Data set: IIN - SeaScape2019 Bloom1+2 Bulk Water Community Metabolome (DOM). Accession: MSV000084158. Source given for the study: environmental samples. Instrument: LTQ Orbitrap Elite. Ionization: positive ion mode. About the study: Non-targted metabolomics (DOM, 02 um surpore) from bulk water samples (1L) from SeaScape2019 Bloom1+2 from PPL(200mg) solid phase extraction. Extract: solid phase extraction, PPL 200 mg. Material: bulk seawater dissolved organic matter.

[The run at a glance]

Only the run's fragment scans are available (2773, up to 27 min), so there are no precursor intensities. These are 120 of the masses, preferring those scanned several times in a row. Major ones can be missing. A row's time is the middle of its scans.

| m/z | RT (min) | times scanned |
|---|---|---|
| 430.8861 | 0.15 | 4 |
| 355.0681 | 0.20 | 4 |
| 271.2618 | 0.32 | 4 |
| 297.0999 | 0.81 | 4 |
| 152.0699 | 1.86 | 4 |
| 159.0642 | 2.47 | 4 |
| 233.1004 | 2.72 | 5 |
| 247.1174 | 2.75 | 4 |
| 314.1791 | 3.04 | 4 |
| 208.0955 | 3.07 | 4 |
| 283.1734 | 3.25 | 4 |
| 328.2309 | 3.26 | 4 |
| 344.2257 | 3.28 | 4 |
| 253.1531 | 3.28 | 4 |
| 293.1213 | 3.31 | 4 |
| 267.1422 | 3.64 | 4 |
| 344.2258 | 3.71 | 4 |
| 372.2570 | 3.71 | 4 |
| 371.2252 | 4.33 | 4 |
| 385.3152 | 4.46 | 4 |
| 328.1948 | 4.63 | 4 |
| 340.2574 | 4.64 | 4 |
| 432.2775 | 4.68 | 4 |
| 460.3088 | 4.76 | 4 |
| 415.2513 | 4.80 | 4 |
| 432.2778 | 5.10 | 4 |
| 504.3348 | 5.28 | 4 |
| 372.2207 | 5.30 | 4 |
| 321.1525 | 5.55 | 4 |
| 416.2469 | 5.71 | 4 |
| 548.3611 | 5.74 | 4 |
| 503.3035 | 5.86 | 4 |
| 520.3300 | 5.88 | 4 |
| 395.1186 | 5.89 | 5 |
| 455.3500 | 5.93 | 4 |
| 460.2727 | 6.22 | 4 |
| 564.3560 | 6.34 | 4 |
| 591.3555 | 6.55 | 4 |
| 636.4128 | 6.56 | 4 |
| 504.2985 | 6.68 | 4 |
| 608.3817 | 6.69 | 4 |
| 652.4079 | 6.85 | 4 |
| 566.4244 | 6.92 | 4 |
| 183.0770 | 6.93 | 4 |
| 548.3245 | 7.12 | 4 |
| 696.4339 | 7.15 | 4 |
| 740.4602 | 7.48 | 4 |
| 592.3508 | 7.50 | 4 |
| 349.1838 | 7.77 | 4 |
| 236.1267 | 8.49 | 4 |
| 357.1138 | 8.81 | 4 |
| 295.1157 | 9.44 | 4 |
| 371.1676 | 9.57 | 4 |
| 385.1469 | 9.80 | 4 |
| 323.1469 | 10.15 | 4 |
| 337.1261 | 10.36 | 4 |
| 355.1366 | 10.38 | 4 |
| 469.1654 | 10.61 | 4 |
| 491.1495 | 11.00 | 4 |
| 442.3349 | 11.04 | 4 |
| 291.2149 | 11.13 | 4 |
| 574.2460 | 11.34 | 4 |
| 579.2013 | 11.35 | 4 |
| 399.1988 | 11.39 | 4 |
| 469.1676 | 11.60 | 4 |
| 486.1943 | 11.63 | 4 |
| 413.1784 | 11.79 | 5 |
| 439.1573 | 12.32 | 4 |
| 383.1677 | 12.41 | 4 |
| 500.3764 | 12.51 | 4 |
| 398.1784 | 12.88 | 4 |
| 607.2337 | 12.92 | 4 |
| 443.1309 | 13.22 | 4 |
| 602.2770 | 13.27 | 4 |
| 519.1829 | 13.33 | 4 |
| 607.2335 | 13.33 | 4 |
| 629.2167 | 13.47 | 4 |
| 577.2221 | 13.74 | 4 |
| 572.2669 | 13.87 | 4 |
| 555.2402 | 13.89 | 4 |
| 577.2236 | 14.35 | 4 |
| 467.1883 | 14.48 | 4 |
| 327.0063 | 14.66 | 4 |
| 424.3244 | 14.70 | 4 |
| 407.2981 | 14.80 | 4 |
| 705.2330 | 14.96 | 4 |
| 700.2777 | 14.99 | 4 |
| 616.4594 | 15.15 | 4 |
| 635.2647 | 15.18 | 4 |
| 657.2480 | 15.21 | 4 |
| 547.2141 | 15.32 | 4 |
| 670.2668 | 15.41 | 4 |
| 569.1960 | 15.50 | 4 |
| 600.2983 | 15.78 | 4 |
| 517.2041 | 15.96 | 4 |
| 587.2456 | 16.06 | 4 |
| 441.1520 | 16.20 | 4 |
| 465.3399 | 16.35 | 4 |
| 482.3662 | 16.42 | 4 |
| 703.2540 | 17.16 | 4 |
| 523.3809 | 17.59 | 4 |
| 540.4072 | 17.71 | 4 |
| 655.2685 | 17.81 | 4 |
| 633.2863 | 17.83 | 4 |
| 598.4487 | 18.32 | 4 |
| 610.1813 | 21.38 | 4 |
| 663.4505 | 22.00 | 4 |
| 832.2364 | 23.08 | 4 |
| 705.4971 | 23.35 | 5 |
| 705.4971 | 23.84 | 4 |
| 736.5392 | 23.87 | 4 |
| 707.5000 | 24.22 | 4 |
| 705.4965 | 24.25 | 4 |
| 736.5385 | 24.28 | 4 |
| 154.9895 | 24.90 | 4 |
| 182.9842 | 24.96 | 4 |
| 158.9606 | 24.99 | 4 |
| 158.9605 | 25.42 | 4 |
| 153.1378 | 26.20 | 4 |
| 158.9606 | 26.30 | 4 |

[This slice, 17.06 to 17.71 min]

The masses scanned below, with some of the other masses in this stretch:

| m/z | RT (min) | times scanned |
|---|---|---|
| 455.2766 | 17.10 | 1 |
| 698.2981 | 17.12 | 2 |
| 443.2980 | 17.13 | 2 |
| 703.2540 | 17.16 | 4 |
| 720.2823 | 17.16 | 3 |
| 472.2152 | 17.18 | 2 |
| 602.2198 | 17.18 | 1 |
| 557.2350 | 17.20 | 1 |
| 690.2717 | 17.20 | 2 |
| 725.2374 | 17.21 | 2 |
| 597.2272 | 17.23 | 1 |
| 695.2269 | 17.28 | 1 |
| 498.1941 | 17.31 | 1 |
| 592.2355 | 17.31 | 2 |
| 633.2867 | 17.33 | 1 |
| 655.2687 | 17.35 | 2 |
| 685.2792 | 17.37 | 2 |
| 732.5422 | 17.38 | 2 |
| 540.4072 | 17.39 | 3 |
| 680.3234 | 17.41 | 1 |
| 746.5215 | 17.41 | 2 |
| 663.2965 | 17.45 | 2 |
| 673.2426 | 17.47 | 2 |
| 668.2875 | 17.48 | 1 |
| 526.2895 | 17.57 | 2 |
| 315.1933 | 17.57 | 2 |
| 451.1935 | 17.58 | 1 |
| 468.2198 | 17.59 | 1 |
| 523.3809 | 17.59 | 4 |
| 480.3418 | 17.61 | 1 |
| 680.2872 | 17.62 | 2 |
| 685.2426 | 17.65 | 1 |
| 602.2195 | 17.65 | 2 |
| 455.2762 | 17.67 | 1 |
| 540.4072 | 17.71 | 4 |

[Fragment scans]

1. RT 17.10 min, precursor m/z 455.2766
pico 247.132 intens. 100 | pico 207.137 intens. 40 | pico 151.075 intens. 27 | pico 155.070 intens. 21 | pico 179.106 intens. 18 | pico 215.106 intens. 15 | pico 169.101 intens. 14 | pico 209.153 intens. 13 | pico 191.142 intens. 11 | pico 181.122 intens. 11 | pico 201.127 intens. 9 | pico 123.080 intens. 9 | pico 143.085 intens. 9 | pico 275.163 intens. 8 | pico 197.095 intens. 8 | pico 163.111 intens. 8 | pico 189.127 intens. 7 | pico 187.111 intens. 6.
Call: Ion formula C28H39O5+; adduct and structure open. Estimated probability 0.93.
Assigned peaks: 275.163 C17H23O3+; 247.132 C15H19O3+; 215.106 C14H15O2+; 209.153 C13H21O2+; 207.137 C13H19O2+; 201.127 C14H17O+; 197.095 C14H13O+; 191.142 C13H19O+; 189.127 C13H17O+; 187.111 C13H15O+; 181.122 C11H17O2+; 179.106 C11H15O2+; 169.101 C13H13+; 163.111 C11H15O+; 155.070 C8H11O3+; 151.075 C9H11O2+; 143.085 C11H11+; 123.080 C8H11O+

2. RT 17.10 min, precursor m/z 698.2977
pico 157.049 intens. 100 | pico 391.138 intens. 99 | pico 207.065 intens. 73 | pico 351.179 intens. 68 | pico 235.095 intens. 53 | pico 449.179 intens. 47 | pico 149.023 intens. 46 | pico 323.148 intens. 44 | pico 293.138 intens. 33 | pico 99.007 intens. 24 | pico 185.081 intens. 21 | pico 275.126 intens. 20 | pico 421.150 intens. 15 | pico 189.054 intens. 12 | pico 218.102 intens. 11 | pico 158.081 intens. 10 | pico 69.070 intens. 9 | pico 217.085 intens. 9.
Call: Ion C33H48NO15+, likely [M+NH4]+ of C33H44O15; structure open. Estimated probability 0.82.
Assigned peaks: 449.179 C23H29O9+; 391.138 C20H23O8+; 351.179 C19H27O6+; 323.148 C17H23O6+; 293.138 C16H21O5+; 275.126 C16H19O4+; 235.095 C13H15O4+; 218.102 C9H16NO5+; 217.085 C13H13O3+; 207.065 C11H11O4+; 189.054 C11H9O3+; 185.081 C9H13O4+; 158.081 C7H12NO3+; 157.049 C7H9O4+; 149.023 C8H5O3+; 99.007 C4H3O3+; 69.070 C5H9+

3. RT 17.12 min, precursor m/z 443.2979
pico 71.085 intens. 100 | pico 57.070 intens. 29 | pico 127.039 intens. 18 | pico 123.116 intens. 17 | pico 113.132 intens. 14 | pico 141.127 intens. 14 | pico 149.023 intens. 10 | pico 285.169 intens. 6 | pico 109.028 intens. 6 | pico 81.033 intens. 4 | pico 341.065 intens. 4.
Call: Ion formula probably C24H43O7+. Estimated probability 0.78.
Assigned peaks: 285.169 C15H25O5+; 149.023 C8H5O3+; 141.127 C9H17O+; 127.039 C6H7O3+; 123.116 C9H15+; 113.132 C8H17+; 109.028 C6H5O2+; 71.085 C5H11+; 57.070 C4H9+

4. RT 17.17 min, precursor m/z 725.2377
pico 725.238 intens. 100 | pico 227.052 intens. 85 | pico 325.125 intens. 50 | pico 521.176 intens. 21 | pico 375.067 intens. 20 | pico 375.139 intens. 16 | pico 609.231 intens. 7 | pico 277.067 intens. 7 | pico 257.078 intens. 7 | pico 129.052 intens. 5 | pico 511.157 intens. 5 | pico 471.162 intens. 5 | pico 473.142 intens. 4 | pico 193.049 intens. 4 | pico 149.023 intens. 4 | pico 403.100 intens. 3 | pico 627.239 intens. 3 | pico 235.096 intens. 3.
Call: Ion C35H42NaO15+, likely [M+Na]+ of C35H42O15; structure open. Estimated probability 0.84.
Assigned peaks: 725.238 precursor; 609.231 C33H37O11+; 521.176 C27H30NaO9+; 473.142 C24H25O10+; 375.139 C18H24NaO7+; 375.067 C16H16NaO9+; 325.125 C14H22NaO7+; 277.067 C12H14NaO6+; 257.078 C13H14NaO4+; 227.052 C8H12NaO6+; 193.049 C10H9O4+; 149.023 C8H5O3+; 129.052 C4H10NaO3+

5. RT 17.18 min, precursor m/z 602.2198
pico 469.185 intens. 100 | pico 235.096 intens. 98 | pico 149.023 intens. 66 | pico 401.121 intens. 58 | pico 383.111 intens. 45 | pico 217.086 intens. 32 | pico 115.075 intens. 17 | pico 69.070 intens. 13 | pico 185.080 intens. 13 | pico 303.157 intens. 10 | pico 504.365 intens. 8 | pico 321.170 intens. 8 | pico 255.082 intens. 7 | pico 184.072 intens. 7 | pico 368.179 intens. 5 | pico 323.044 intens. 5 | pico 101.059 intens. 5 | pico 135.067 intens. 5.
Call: Ion C30H36NO12+, likely [M+NH4]+ of C30H32O12; structure open. Estimated probability 0.96. Likely class: Carboxylic acids and derivatives.
Assigned peaks: 469.185 C26H29O8+; 401.121 C21H21O8+; 383.111 C21H19O7+; 303.157 C18H23O4+; 235.096 C13H15O4+; 217.086 C13H13O3+; 185.080 C9H13O4+; 149.023 C8H5O3+; 115.075 C6H11O2+; 101.059 C5H9O2+; 69.070 C5H9+
Possible structures for C30H32O12 [M+NH4]+ (probability): 0.12 CC(C)(COC(=O)C=CC(=O)O)COC(=O)c1ccc(C(=O)OCC(C)(C)COC(=O)c2ccc(C(=O)O)cc2)cc1 (in silico); 0.88 none of these

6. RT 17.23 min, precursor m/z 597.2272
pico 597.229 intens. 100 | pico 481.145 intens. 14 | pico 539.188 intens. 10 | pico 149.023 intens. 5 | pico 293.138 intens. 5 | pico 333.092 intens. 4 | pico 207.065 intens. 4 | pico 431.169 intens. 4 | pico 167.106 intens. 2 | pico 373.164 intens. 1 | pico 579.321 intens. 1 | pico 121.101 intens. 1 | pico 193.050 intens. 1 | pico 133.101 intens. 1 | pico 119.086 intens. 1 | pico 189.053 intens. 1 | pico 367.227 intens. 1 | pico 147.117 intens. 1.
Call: Ion formula probably C30H38NaO11+. Estimated probability 0.59.
Assigned peaks: 597.229 precursor; 481.145 C24H26NaO9+; 431.169 C23H27O8+; 373.164 C21H25O6+; 367.227 C24H31O3+; 333.092 C15H18NaO7+; 293.138 C16H21O5+; 207.065 C11H11O4+; 189.053 C11H9O3+; 167.106 C10H15O2+; 149.023 C8H5O3+; 147.117 C11H15+; 133.101 C10H13+; 121.101 C9H13+; 119.086 C9H11+

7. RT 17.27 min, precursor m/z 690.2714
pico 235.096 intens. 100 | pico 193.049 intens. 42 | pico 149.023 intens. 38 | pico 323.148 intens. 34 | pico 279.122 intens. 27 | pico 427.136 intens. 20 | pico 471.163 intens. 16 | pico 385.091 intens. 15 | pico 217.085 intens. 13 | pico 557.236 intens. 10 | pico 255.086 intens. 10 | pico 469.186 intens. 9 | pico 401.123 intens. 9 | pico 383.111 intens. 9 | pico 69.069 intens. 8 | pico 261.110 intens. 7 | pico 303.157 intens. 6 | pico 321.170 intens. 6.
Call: Formula candidates: C34H44NO14+ 0.55. Under C34H44NO14+: assigned ions: 557.236 C30H37O10+, 471.163 C25H27O9+, 469.186 C26H29O8+, 427.136 C23H23O8+, 401.123 C21H21O8+, 385.091 C20H17O8+, 383.111 C21H19O7+, 323.148 C17H23O6+, 321.170 C18H25O5+, 303.157 C18H23O4+, 279.122 C15H19O5+, 261.110 C15H17O4+, 255.086 C12H15O6+, 235.096 C13H15O4+, 217.085 C13H13O3+, 193.049 C10H9O4+, 149.023 C8H5O3+, 69.069 C5H9+. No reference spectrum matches.

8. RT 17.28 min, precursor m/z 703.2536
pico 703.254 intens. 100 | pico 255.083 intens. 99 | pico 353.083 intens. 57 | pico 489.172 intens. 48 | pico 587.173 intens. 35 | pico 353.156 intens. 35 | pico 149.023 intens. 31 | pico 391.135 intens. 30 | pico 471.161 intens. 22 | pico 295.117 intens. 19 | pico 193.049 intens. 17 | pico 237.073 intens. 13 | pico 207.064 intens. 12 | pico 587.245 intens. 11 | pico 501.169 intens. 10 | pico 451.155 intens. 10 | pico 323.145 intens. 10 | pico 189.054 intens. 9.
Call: Comes out with scan 2, and the two masses fit one molecule, C33H44O15, as [M+NH4]+ there and [M+Na]+ here. That would make the ion C33H44NaO15+.
Assigned peaks: 703.254 precursor; 587.173 C27H32NaO13+; 471.161 C23H28NaO9+; 451.155 C20H28NaO10+; 391.135 C18H24NaO8+; 353.156 C16H26NaO7+; 353.083 C14H18NaO9+; 323.145 C15H24NaO6+; 295.117 C15H19O6+; 255.083 C10H16NaO6+; 237.073 C10H14NaO5+; 207.064 C11H11O4+; 193.049 C10H9O4+; 189.054 C11H9O3+; 149.023 C8H5O3+

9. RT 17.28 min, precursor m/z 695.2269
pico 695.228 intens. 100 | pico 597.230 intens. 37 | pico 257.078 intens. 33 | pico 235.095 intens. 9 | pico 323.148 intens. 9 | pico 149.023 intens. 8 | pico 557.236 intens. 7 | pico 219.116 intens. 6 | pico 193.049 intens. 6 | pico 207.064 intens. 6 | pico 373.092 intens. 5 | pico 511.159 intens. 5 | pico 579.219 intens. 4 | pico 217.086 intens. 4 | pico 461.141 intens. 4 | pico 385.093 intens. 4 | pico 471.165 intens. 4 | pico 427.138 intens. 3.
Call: Ion C34H40NaO14+, likely [M+Na]+ of C34H40O14; structure open. Estimated probability 0.84.
Assigned peaks: 695.228 precursor; 557.236 C30H37O10+; 511.159 C27H27O10+; 427.138 C23H23O8+; 385.093 C11H22NaO13+; 373.092 C19H17O8+; 323.148 C17H23O6+; 257.078 C13H14NaO4+; 235.095 C13H15O4+; 219.116 C17H15+; 217.086 C13H13O3+; 207.064 C11H11O4+; 193.049 C10H9O4+; 149.023 C8H5O3+

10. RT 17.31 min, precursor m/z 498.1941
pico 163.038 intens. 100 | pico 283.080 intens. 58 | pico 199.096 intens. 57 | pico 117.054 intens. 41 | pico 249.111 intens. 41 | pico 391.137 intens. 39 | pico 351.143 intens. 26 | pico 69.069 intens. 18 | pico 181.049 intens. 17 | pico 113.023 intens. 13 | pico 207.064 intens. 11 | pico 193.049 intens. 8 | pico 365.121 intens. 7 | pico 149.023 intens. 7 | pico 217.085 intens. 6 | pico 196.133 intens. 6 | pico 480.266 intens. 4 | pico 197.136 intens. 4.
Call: Ion C23H32NO11+, likely [M+NH4]+ of C23H28O11; structure open. Estimated probability 0.98.
Assigned peaks: 391.137 C20H23O8+; 365.121 C18H21O8+; 351.143 C18H23O7+; 283.080 C13H15O7+; 249.111 C14H17O4+; 217.085 C13H13O3+; 207.064 C11H11O4+; 199.096 C10H15O4+; 196.133 C11H18NO2+; 193.049 C10H9O4+; 181.049 C9H9O4+; 163.038 C9H7O3+; 149.023 C8H5O3+; 117.054 C5H9O3+; 113.023 C5H5O3+; 69.069 C5H9+

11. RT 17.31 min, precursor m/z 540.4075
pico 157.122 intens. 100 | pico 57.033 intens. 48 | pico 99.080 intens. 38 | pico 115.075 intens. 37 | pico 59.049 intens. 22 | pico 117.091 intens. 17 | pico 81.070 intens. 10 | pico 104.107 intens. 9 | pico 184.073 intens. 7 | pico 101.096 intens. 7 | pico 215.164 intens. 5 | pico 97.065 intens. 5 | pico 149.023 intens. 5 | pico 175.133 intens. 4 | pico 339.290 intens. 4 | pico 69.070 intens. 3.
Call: Ion C27H58NO9+, likely [M+NH4]+ of C27H54O9; structure open. Estimated probability 0.88.
Assigned peaks: 215.164 C12H23O3+; 157.122 C9H17O2+; 149.023 C8H5O3+; 117.091 C6H13O2+; 115.075 C6H11O2+; 101.096 C6H13O+; 99.080 C6H11O+; 97.065 C6H9O+; 81.070 C6H9+; 59.049 C3H7O+; 57.033 C3H5O+
Possible structures for C27H54O9 [M+NH4]+ (probability): 0.19 C=CCOCC(C)OCC(C)OCC(C)OCC(C)OCC(C)OCC(C)OCC(C)OCC(C)O (in silico); 0.03 C=CCOC(C)COC(C)COC(C)COC(C)COC(C)COC(C)COC(C)COC(C)CO (in silico); 0.78 none of these

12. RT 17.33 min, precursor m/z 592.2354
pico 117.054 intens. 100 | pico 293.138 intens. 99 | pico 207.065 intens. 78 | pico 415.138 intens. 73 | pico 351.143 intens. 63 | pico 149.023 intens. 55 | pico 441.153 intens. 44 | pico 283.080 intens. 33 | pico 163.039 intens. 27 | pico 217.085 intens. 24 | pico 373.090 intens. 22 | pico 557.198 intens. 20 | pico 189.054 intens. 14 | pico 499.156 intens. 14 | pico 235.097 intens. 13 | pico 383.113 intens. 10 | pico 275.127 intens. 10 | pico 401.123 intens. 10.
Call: Ion C29H38NO12+, likely [M+NH4]+ of C29H34O12; structure open. Estimated probability 0.94.
Assigned peaks: 557.198 C29H33O11+; 441.153 C24H25O8+; 415.138 C22H23O8+; 401.123 C21H21O8+; 373.090 C19H17O8+; 351.143 C18H23O7+; 293.138 C16H21O5+; 283.080 C13H15O7+; 275.127 C16H19O4+; 235.097 C13H15O4+; 217.085 C13H13O3+; 207.065 C11H11O4+; 189.054 C11H9O3+; 163.039 C9H7O3+; 149.023 C8H5O3+; 117.054 C5H9O3+

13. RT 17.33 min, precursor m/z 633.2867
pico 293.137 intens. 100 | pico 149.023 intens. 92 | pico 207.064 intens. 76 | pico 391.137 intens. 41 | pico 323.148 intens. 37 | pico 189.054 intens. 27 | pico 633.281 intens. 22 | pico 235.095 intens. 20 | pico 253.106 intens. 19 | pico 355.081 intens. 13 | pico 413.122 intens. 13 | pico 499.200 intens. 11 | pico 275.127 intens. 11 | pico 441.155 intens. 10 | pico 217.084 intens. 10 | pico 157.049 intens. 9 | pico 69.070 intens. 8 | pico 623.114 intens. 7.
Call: Ion C33H45O12+, likely [M+H]+ of C33H44O12; structure open. Estimated probability 0.85.
Assigned peaks: 633.281 precursor; 413.122 C22H21O8+; 391.137 C20H23O8+; 355.081 C19H15O7+; 323.148 C17H23O6+; 293.137 C16H21O5+; 275.127 C16H19O4+; 253.106 C13H17O5+; 235.095 C13H15O4+; 207.064 C11H11O4+; 189.054 C11H9O3+; 157.049 C7H9O4+; 149.023 C8H5O3+; 69.070 C5H9+

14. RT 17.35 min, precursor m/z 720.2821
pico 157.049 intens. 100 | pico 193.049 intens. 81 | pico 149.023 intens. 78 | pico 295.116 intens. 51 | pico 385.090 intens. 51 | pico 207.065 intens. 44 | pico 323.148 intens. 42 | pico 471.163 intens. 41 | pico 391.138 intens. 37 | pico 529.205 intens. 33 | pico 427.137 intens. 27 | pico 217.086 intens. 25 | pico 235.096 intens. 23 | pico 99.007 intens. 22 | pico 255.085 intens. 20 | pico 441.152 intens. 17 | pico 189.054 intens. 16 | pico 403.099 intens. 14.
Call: Appears at about the same time as scan 4, and together they fit one molecule, C35H42O15, as [M+Na]+ there and [M+NH4]+ here. That would make the ion C35H46NO15+.
Assigned peaks: 529.205 C28H33O10+; 471.163 C25H27O9+; 441.152 C24H25O8+; 427.137 C23H23O8+; 391.138 C20H23O8+; 385.090 C20H17O8+; 323.148 C17H23O6+; 295.116 C15H19O6+; 255.085 C12H15O6+; 235.096 C13H15O4+; 217.086 C13H13O3+; 207.065 C11H11O4+; 193.049 C10H9O4+; 189.054 C11H9O3+; 157.049 C7H9O4+; 149.023 C8H5O3+; 99.007 C4H3O3+

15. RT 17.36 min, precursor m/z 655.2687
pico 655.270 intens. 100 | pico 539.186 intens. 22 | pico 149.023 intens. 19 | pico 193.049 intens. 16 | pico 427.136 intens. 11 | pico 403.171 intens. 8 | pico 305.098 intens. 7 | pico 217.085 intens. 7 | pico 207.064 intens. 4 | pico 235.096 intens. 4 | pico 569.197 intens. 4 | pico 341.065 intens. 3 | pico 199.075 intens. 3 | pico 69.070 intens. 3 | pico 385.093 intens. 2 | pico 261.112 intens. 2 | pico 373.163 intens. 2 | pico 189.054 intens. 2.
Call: Comes out with scan 13, and the two masses fit one molecule, C33H44O12, as [M+H]+ there and [M+Na]+ here. That would make the ion C33H44NaO12+.
Assigned peaks: 655.270 precursor; 569.197 C28H34NaO11+; 539.186 C27H32NaO10+; 403.171 C20H28NaO7+; 373.163 C21H25O6+; 341.065 C18H13O7+; 305.098 C14H18NaO6+; 261.112 C15H17O4+; 235.096 C13H15O4+; 217.085 C13H13O3+; 207.064 C11H11O4+; 199.075 C13H11O2+; 193.049 C10H9O4+; 189.054 C11H9O3+; 149.023 C8H5O3+; 69.070 C5H9+

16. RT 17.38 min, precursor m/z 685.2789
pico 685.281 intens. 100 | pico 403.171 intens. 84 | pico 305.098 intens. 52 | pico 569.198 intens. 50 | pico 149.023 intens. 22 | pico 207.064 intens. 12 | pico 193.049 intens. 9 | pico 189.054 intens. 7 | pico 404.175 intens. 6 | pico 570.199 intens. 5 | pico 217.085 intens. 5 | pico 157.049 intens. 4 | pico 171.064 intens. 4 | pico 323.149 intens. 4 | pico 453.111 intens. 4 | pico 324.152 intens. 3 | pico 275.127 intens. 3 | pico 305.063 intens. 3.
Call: Ion C34H46NaO13+, likely [M+Na]+ of C34H46O13; structure open. Estimated probability 0.94.
Assigned peaks: 685.281 precursor; 569.198 C28H34NaO11+; 403.171 C20H28NaO7+; 323.149 C17H23O6+; 305.098 C14H18NaO6+; 217.085 C13H13O3+; 207.064 C11H11O4+; 193.049 C10H9O4+; 189.054 C11H9O3+; 171.064 C8H11O4+; 157.049 C7H9O4+; 149.023 C8H5O3+

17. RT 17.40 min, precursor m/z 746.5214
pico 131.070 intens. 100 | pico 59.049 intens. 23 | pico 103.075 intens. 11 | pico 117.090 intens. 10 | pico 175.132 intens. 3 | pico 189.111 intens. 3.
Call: Ion C36H76NO14+, likely [M+NH4]+ of C36H72O14; structure open. Estimated probability 0.94.
Assigned peaks: 131.070 C6H11O3+; 117.090 C6H13O2+; 103.075 C5H11O2+; 59.049 C3H7O+
Possible structures for C36H72O14 [M+NH4]+ (probability): 0.16 CC(O)COC(C)COC(C)COC(C)COC(C)COC(C)COC(C)COC(C)COC(C)COC(C)COC(C)COCCC(=O)O; 0.84 none of these

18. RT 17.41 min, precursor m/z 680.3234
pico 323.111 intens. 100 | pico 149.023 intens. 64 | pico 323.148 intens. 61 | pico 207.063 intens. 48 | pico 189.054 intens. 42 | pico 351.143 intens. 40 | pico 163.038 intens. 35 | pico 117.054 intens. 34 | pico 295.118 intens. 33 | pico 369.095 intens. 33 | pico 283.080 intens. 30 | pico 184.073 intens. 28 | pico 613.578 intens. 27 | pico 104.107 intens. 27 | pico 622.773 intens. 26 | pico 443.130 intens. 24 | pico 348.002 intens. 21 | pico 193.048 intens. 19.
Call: Comes out with scan 16, and together they fit one molecule, C34H46O13, as [M+Na]+ there and [M+NH4]+ here. That would make the ion C34H50NO13+.
Assigned peaks: 369.095 C20H17O7+; 351.143 C18H23O7+; 323.148 C17H23O6+; 323.111 C16H19O7+; 283.080 C13H15O7+; 193.048 C10H9O4+; 189.054 C11H9O3+; 163.038 C9H7O3+; 149.023 C8H5O3+; 117.054 C5H9O3+

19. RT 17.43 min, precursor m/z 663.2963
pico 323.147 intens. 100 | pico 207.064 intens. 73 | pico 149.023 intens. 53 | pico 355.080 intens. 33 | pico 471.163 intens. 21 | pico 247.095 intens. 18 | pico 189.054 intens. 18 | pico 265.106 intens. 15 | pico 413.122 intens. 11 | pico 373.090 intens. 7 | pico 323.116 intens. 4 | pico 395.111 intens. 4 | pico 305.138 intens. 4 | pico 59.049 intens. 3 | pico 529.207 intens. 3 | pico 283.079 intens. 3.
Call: Elutes with scan 16, and together they fit one molecule, C34H46O13, as [M+Na]+ there and [M+H]+ here. So this ion is probably C34H47O13+.
Assigned peaks: 471.163 C25H27O9+; 413.122 C22H21O8+; 373.090 C19H17O8+; 355.080 C19H15O7+; 323.147 C17H23O6+; 265.106 C14H17O5+; 247.095 C14H15O4+; 207.064 C11H11O4+; 189.054 C11H9O3+; 149.023 C8H5O3+

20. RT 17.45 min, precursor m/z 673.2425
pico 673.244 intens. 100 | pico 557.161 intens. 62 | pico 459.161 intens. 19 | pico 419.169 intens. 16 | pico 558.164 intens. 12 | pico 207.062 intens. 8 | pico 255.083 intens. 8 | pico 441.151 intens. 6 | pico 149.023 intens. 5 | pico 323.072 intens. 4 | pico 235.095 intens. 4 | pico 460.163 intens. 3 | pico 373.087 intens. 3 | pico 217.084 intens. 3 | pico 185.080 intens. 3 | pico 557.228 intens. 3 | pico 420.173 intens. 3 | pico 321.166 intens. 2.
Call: Ion C32H42NaO14+, likely [M+Na]+ of C32H42O14; structure open. Estimated probability 0.95.
Assigned peaks: 673.244 precursor; 557.161 C26H30NaO12+; 459.161 C22H28NaO9+; 441.151 C22H26NaO8+; 419.169 C22H27O8+; 373.087 C17H18NaO8+; 323.072 C13H16NaO8+; 255.083 C10H16NaO6+; 235.095 C13H15O4+; 217.084 C13H13O3+; 207.062 C9H12NaO4+; 185.080 C9H13O4+; 149.023 C8H5O3+

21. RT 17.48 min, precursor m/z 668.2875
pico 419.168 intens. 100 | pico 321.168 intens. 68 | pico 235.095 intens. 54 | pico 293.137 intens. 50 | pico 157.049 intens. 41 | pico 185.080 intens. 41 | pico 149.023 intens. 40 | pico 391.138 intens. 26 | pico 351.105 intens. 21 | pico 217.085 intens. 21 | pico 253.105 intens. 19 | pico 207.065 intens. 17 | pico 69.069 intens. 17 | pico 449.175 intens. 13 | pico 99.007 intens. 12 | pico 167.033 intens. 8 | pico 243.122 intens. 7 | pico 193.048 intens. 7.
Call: Comes out with scan 20, and together they fit one molecule, C32H42O14, as [M+Na]+ there and [M+NH4]+ here. So this ion is probably C32H46NO14+.
Assigned peaks: 419.168 C22H27O8+; 391.138 C20H23O8+; 351.105 C17H19O8+; 321.168 C18H25O5+; 293.137 C16H21O5+; 243.122 C12H19O5+; 235.095 C13H15O4+; 217.085 C13H13O3+; 207.065 C11H11O4+; 193.048 C10H9O4+; 185.080 C9H13O4+; 167.033 C8H7O4+; 157.049 C7H9O4+; 149.023 C8H5O3+; 99.007 C4H3O3+; 69.069 C5H9+

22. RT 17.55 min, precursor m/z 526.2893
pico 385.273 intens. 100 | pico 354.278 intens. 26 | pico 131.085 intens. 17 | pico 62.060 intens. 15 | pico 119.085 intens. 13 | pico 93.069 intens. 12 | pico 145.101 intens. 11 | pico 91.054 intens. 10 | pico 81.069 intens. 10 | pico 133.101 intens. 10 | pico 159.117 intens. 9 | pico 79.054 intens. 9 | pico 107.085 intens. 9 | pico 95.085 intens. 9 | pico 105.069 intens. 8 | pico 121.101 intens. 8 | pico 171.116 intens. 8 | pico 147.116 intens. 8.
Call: LPE 22:6, C27H44NO7P, [M+H]+; lysophosphatidylethanolamine by its class-specific fragments. Double-bond position and branching are not determined.
Assigned peaks: 385.273 C25H37O3+; 354.278 C24H36NO+; 171.116 C13H15+; 159.117 C12H15+; 147.116 C11H15+; 145.101 C11H13+; 133.101 C10H13+; 131.085 C10H11+; 121.101 C9H13+; 119.085 C9H11+; 107.085 C8H11+; 105.069 C8H9+; 95.085 C7H11+; 93.069 C7H9+; 91.054 C7H7+; 81.069 C6H9+; 79.054 C6H7+; 62.060 C2H8NO+

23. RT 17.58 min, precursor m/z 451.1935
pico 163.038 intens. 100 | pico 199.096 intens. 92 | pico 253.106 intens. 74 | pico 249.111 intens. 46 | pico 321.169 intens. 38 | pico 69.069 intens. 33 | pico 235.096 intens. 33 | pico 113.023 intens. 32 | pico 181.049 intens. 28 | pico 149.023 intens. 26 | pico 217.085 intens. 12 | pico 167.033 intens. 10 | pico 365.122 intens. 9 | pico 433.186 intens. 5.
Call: Ion formula C23H31O9+; adduct and structure open. Estimated probability 0.94.
Assigned peaks: 365.122 C18H21O8+; 321.169 C18H25O5+; 253.106 C13H17O5+; 249.111 C14H17O4+; 235.096 C13H15O4+; 217.085 C13H13O3+; 199.096 C10H15O4+; 181.049 C9H9O4+; 167.033 C8H7O4+; 163.038 C9H7O3+; 149.023 C8H5O3+; 113.023 C5H5O3+; 69.069 C5H9+

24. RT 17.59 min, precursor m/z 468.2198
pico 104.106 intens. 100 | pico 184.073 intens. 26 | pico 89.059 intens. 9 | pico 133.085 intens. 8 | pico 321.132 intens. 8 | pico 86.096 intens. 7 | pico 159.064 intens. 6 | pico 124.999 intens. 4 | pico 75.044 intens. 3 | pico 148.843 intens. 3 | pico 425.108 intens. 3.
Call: Ion formula probably C23H34NO9+. Another ion of the same compound would help confirm this. Estimated probability 0.89.
Assigned peaks: 321.132 C17H21O6+; 159.064 C7H11O4+; 133.085 C6H13O3+; 89.059 C4H9O2+

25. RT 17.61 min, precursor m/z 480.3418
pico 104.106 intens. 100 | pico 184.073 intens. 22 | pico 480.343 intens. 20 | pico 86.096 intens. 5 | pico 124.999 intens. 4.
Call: Ion formula C24H51NO6P+; adduct and structure open. Estimated probability 1.00.
Assigned peaks: 480.343 precursor; 184.073 C5H15NO4P+; 104.106 C5H14NO+; 86.096 C5H12N+

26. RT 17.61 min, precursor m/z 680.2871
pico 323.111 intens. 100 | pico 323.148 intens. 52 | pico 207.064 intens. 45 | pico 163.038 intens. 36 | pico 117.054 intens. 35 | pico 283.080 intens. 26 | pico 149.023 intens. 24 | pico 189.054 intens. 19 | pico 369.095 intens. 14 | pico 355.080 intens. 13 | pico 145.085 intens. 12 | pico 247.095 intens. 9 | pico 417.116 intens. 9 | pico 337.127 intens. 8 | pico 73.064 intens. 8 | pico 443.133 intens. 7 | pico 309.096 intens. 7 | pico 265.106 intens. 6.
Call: Ion C33H46NO14+, likely [M+NH4]+ of C33H42O14; structure open. Estimated probability 0.95.
Assigned peaks: 443.133 C23H23O9+; 417.116 C21H21O9+; 369.095 C20H17O7+; 355.080 C19H15O7+; 337.127 C17H21O7+; 323.148 C17H23O6+; 323.111 C16H19O7+; 309.096 C15H17O7+; 283.080 C13H15O7+; 265.106 C14H17O5+; 247.095 C14H15O4+; 207.064 C11H11O4+; 189.054 C11H9O3+; 163.038 C9H7O3+; 149.023 C8H5O3+; 145.085 C7H13O3+; 117.054 C5H9O3+; 73.064 C4H9O+

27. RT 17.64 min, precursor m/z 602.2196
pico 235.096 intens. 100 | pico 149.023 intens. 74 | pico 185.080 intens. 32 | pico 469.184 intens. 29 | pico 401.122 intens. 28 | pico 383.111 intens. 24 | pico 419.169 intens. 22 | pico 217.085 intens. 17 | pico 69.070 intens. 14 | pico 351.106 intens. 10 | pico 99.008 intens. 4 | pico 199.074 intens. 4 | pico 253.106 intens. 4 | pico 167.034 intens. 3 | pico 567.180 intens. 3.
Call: Ion C30H36NO12+, likely [M+NH4]+ of C30H32O12; structure open. Estimated probability 0.99.
Assigned peaks: 469.184 C26H29O8+; 419.169 C22H27O8+; 401.122 C21H21O8+; 383.111 C21H19O7+; 351.106 C17H19O8+; 235.096 C13H15O4+; 217.085 C13H13O3+; 185.080 C9H13O4+; 149.023 C8H5O3+; 99.008 C4H3O3+; 69.070 C5H9+
Possible structures for C30H32O12 [M+NH4]+ (probability): 0.12 CC(C)(COC(=O)C=CC(=O)O)COC(=O)c1ccc(C(=O)OCC(C)(C)COC(=O)c2ccc(C(=O)O)cc2)cc1 (in silico); 0.88 none of these

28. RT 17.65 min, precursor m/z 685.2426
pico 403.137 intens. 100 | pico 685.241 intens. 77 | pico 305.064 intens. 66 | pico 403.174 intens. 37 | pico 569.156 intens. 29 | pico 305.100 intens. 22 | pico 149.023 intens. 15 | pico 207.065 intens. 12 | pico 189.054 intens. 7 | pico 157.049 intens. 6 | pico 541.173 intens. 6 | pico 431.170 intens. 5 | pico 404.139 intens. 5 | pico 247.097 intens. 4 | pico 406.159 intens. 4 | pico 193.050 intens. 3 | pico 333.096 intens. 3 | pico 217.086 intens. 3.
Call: Comes out with scan 26, and together they fit one molecule, C33H42O14, as [M+NH4]+ there and [M+Na]+ here. The ion is then C33H42NaO14+.
Assigned peaks: 685.241 precursor; 431.170 C23H27O8+; 403.174 C22H27O7+; 403.137 C21H23O8+; 305.064 C15H13O7+; 207.065 C11H11O4+; 189.054 C11H9O3+; 157.049 C7H9O4+; 149.023 C8H5O3+

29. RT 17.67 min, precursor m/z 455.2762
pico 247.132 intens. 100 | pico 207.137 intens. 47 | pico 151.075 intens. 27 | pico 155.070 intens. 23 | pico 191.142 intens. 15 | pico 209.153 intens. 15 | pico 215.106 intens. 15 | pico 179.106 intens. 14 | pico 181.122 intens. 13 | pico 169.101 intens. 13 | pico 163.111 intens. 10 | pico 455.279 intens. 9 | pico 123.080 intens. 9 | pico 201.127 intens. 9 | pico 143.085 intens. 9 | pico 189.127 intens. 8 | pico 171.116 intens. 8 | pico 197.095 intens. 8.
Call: Ion formula C28H39O5+; adduct and structure open. Estimated probability 0.93.
Assigned peaks: 455.279 precursor; 247.132 C15H19O3+; 215.106 C14H15O2+; 209.153 C13H21O2+; 207.137 C13H19O2+; 201.127 C14H17O+; 197.095 C14H13O+; 191.142 C13H19O+; 189.127 C13H17O+; 181.122 C11H17O2+; 179.106 C11H15O2+; 171.116 C13H15+; 169.101 C13H13+; 163.111 C11H15O+; 155.070 C8H11O3+; 151.075 C9H11O2+; 143.085 C11H11+; 123.080 C8H11O+

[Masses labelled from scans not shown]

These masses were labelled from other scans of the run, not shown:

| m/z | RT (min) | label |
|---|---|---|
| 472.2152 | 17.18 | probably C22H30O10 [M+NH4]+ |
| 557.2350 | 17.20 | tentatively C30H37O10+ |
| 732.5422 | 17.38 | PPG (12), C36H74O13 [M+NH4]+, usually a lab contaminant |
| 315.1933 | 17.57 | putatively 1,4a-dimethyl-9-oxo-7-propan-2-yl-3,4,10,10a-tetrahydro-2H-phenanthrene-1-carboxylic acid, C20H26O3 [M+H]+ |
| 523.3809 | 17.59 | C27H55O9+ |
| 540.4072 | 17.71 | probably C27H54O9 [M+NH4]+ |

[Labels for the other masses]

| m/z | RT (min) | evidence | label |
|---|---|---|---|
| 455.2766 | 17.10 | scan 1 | C28H39O5+ |
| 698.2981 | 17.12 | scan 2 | probably C33H44O15 [M+NH4]+ |
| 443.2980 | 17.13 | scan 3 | tentatively C24H43O7+ |
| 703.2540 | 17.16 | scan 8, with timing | probably [M+Na]+ of the molecule that gives 698.2981 (C33H44O15) |
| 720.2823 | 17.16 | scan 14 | probably C35H42O15 [M+NH4]+ |
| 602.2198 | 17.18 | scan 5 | probably C30H32O12 [M+NH4]+ |
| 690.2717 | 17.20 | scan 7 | unlabelled |
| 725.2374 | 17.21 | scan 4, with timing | probably [M+Na]+ of the molecule that gives 720.2823 (C35H42O15) |
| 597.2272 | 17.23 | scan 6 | tentatively C30H38NaO11+ |
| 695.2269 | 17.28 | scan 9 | probably C34H40O14 [M+Na]+ |
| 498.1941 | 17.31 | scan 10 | probably C23H28O11 [M+NH4]+ |
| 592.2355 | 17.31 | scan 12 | probably C29H34O12 [M+NH4]+ |
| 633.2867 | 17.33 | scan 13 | probably C33H44O12 [M+H]+ |
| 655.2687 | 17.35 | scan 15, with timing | probably [M+Na]+ of the molecule that gives 633.2867 (C33H44O12) |
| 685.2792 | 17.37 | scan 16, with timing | probably [M+Na]+ of the molecule that gives 663.2965 (C34H46O13) |
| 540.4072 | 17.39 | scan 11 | probably C27H54O9 [M+NH4]+ |
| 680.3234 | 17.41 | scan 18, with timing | probably [M+NH4]+ of the molecule that gives 663.2965 (C34H46O13) |
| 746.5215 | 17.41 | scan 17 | probably C36H72O14 [M+NH4]+ |
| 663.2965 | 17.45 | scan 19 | probably C34H46O13 [M+H]+ |
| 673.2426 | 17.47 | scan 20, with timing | probably [M+Na]+ of the molecule that gives 668.2875 (C32H42O14) |
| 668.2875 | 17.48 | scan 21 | probably C32H42O14 [M+NH4]+ |
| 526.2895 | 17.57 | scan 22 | LPE 22:6, C27H44NO7P [M+H]+ |
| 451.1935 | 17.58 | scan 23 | C23H31O9+ |
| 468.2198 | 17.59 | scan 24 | tentatively C23H34NO9+ |
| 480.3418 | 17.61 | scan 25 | C24H51NO6P+ |
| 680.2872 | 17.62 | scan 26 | probably C33H42O14 [M+NH4]+ |
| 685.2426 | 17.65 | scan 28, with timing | probably [M+Na]+ of the molecule that gives 680.2872 (C33H42O14) |
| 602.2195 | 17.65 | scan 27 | probably C30H32O12 [M+NH4]+ |
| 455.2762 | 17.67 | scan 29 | C28H39O5+ |

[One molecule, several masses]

- At 17.12 min, 2 masses probably come from one molecule, C33H44O15: 698.2981 [M+NH4]+ and 703.2540 [M+Na]+.
- At 17.16 min, 2 masses probably come from one molecule, C35H42O15: 720.2823 [M+NH4]+ and 725.2374 [M+Na]+.
- At 17.33 min, 2 masses probably come from one molecule, C33H44O12: 633.2867 [M+H]+ and 655.2687 [M+Na]+.
- At 17.45 min, 3 masses probably come from one molecule, C34H46O13: 663.2965 [M+H]+, 685.2792 [M+Na]+ and 680.3234 [M+NH4]+.
- At 17.48 min, 2 masses probably come from one molecule, C32H42O14: 668.2875 [M+NH4]+ and 673.2426 [M+Na]+.
- At 17.62 min, 2 masses probably come from one molecule, C33H42O14: 680.2872 [M+NH4]+ and 685.2426 [M+Na]+.